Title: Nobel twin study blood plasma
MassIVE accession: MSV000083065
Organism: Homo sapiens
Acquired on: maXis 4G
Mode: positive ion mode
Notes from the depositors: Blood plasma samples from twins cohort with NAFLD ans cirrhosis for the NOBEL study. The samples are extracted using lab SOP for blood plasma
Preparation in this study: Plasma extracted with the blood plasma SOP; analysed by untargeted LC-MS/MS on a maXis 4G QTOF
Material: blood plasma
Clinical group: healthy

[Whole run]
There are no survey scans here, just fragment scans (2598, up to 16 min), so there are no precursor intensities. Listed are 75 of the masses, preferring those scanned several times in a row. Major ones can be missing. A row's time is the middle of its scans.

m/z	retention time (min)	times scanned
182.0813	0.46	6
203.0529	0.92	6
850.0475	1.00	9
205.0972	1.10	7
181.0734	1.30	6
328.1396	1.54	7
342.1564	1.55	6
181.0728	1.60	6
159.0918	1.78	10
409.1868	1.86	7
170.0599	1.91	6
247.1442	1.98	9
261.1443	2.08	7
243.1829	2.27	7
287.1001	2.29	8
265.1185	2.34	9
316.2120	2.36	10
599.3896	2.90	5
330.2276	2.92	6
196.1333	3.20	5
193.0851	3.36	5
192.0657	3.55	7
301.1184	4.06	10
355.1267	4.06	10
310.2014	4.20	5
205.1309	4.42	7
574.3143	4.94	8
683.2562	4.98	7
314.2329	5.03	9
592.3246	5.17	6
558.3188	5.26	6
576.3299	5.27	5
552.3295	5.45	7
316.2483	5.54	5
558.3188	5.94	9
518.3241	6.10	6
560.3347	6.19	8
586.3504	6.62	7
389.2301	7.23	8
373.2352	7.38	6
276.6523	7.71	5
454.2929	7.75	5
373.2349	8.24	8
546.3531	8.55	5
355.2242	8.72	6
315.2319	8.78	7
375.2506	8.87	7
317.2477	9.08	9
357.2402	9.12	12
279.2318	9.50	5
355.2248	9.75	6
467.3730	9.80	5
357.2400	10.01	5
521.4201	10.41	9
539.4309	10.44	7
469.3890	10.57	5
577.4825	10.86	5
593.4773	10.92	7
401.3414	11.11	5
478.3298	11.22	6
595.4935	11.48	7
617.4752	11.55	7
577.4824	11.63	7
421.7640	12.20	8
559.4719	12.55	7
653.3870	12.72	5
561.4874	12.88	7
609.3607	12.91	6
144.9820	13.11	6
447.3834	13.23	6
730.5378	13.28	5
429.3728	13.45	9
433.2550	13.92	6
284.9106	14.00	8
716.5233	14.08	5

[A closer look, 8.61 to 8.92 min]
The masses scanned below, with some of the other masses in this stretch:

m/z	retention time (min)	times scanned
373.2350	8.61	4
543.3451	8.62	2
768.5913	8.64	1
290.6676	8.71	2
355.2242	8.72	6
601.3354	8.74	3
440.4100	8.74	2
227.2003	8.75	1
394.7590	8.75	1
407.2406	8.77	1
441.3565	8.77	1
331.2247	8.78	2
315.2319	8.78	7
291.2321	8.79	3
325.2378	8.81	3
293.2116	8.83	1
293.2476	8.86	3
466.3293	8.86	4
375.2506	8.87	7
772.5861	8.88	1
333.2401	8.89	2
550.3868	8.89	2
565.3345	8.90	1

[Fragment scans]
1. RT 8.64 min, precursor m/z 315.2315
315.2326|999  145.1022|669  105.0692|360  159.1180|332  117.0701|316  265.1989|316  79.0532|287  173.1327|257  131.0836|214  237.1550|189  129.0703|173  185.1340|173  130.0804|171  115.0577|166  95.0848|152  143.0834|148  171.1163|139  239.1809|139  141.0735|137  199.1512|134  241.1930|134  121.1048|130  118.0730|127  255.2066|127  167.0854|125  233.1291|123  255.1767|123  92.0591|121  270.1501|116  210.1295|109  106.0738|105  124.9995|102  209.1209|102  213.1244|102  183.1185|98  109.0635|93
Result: Ion C21H31O2+, likely [M+H]+ of C21H30O2; structure open.

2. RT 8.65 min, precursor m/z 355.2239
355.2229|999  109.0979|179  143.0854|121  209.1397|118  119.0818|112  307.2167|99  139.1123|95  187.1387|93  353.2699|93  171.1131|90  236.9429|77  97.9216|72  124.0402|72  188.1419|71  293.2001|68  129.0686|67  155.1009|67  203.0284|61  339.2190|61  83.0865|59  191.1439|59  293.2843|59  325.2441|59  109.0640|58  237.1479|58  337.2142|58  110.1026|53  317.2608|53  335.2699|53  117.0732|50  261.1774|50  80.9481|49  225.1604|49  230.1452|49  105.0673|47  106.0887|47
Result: Ion formula probably C21H32NaO3+. A better scan would help confirm this.

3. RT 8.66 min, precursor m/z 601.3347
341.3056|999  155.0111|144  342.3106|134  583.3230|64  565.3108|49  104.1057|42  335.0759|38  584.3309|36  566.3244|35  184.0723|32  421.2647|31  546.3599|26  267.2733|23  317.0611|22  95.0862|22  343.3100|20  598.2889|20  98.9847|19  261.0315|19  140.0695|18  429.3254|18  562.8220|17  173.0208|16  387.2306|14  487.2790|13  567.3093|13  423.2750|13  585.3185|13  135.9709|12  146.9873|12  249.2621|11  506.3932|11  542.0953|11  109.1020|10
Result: A weak lead: LPI 18:0, C27H53O12P, [M+H]+. A better scan would help confirm this. Estimated probability 0.69.
Peaks:
155.0111 C3H8O5P+
341.3056 C21H41O3+
583.3230 C27H52O11P+

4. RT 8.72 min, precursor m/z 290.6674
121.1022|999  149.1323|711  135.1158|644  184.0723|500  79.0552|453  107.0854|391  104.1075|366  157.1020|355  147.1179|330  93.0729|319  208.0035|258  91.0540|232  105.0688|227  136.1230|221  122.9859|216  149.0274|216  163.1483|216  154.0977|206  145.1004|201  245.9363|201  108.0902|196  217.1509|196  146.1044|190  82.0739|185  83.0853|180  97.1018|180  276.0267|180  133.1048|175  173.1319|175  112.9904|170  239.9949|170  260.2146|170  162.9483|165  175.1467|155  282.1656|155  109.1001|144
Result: By mass alone: 83.0853 C6H11+.

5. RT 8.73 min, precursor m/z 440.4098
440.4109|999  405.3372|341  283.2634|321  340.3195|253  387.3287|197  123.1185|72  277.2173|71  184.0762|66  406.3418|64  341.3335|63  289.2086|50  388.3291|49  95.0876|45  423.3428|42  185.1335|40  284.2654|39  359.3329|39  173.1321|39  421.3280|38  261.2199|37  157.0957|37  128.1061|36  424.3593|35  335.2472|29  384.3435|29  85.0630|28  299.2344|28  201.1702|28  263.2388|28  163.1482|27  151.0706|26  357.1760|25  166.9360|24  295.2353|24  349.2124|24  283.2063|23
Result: Ion formula probably C27H54NO3+.

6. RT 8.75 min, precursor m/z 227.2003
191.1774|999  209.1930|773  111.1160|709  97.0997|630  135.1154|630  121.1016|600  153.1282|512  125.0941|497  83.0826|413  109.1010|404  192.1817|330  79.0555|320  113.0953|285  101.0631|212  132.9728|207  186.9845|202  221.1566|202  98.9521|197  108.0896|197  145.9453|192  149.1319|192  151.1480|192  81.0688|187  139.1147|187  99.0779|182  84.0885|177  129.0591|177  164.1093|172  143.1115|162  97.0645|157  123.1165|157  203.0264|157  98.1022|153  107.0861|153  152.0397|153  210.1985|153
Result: The ion is C14H27O2+. Much of the strong signal is not assigned to this ion.

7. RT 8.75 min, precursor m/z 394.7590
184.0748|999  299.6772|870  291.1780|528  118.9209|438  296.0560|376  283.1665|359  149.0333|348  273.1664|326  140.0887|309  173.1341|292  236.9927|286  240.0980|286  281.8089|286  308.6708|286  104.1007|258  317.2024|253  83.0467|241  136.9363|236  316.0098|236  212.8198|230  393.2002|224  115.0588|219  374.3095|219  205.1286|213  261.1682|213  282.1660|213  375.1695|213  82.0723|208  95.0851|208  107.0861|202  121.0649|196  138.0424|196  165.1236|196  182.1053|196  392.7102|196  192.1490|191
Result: By mass alone: 165.1236 C6H17N2O3+, 121.0649 C8H9O+, 95.0851 C7H11+.

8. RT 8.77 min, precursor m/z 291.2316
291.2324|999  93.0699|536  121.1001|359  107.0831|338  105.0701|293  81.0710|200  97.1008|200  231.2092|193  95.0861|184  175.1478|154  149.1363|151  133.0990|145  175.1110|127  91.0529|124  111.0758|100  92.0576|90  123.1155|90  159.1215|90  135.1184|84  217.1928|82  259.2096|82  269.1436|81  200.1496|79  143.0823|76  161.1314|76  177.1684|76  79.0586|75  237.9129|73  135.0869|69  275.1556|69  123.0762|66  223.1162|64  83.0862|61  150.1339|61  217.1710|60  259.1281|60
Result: The ion is C19H31O2+.

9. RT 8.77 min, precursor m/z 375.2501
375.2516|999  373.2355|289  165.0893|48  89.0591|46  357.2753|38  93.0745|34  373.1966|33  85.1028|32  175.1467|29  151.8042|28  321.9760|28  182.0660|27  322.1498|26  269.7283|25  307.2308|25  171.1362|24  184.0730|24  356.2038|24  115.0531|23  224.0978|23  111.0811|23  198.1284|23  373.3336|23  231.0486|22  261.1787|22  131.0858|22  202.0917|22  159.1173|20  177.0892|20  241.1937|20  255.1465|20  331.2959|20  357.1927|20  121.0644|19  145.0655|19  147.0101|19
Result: Ion formula probably C21H36NaO4+. A better scan would help confirm this.

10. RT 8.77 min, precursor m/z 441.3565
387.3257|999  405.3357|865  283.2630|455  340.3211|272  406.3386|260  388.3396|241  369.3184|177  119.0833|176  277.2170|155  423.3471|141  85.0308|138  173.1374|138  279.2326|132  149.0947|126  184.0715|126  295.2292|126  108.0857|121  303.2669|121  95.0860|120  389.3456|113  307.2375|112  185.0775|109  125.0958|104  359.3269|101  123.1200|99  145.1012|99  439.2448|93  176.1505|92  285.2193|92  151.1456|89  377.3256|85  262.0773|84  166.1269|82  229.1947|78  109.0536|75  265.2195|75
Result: Ion formula probably C26H49O5+. Estimated probability 0.57.
Candidates for C26H48O5 [M+H]+, with the chance of each:
CCCCCCCCCCCCCCCC(O)CC(O)CC(O)CC1CC=CC(=O)O1: 0.15
Passifloricin A, CCCCCCCCCCCCCCC(O)CCC(O)CC(O)CC1CC=CC(=O)O1: 0.07
Momordol, CCC(CO)C(O)CC(O)C(C)CCC(C)CCCC1(C)C(CC)C(=O)C=CC1(C)O: 0.04
not listed: 0.74
Peaks:
95.0860 C7H11+
125.0958 C8H13O+
145.1012 C11H13+
229.1947 C17H25+
279.2326 C18H31O2+
283.2630 C18H35O2+
377.3256 C21H45O5+
387.3257 C26H43O2+
405.3357 C26H45O3+
423.3471 C26H47O4+

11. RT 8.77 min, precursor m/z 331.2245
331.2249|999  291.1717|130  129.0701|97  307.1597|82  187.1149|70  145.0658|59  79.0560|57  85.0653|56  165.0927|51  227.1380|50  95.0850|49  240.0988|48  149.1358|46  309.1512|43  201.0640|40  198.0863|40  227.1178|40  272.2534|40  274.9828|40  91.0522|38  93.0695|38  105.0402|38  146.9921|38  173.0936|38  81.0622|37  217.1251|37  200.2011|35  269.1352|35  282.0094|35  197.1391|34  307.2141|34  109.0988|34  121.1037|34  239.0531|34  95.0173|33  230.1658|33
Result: By mass alone: 129.0701 C10H9+, 95.0850 C7H11+, 93.0695 C7H9+, 85.0653 C5H9O+.

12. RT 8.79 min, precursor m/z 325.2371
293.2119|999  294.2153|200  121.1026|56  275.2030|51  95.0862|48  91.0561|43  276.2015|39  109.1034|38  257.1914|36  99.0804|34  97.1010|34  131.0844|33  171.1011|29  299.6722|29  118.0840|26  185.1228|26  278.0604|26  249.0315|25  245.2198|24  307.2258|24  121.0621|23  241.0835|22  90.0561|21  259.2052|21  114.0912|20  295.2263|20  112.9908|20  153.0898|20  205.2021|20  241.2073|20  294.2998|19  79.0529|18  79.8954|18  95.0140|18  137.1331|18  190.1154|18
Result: Ion formula probably C19H33O4+. A better scan would help confirm this. Estimated probability 0.81.
Peaks:
95.0862 C7H11+
293.2119 C18H29O3+

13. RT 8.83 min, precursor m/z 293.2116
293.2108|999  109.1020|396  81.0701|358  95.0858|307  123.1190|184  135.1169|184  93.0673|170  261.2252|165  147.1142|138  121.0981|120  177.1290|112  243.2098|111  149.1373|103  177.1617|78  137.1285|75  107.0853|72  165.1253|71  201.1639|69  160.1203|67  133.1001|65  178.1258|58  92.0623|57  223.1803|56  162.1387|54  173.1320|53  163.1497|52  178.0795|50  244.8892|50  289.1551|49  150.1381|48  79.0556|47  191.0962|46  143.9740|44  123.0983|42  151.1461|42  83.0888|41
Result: Ion formula probably C18H29O3+.

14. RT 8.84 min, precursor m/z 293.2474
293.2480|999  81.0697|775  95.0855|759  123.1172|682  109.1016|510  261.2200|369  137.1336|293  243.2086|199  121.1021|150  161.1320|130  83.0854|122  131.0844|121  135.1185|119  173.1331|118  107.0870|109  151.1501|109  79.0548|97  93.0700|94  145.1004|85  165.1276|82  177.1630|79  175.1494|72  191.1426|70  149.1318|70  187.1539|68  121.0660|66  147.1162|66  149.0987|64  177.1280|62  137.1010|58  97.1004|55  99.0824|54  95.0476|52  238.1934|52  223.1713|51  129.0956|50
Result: A weak lead: FA 18:3 methyl ester, C19H32O2, [M+H]+. Estimated probability 0.52.
Peaks:
79.0548 C6H7+
81.0697 C6H9+
83.0854 C6H11+
93.0700 C7H9+
95.0855 C7H11+
97.1004 C7H13+
109.1016 C8H13+
123.1172 C9H15+
145.1004 C11H13+
147.1162 C11H15+
149.1318 C11H17+
161.1320 C12H17+
165.1276 C11H17O+
177.1280 C12H17O+
177.1630 C13H21+
191.1426 C13H19O+
293.2480 precursor

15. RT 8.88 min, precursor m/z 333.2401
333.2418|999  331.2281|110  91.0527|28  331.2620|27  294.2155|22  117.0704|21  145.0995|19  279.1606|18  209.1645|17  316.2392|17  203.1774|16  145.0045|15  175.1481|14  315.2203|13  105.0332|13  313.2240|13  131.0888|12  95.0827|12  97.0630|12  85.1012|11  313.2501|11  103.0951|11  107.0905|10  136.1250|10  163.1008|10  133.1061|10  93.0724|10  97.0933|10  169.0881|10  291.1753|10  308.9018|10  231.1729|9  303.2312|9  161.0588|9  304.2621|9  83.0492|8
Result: By mass alone: 85.1012 C6H13+, 83.0492 C5H7O+.

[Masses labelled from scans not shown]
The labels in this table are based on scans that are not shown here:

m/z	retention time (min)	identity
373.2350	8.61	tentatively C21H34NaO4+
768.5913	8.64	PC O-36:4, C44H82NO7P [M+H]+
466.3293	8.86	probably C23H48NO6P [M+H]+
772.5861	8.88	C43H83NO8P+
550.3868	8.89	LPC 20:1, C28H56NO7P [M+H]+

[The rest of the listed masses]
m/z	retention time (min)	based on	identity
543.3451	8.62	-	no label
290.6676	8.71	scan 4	no label
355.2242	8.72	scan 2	tentatively C21H32NaO3+
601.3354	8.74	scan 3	tentatively LPI 18:0, C27H53O12P [M+H]+
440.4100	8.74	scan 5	tentatively C27H54NO3+
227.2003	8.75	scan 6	probably C14H27O2+ (the spectrum may be mixed)
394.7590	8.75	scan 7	no label
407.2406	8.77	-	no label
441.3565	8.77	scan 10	tentatively C26H49O5+
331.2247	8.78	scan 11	no label
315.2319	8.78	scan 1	probably C21H30O2 [M+H]+
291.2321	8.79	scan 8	probably C19H31O2+
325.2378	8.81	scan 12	tentatively C19H33O4+
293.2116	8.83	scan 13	tentatively C18H29O3+
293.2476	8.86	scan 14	tentatively FA 18:3 methyl ester, C19H32O2 [M+H]+
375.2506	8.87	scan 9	tentatively C21H36NaO4+
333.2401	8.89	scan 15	no label
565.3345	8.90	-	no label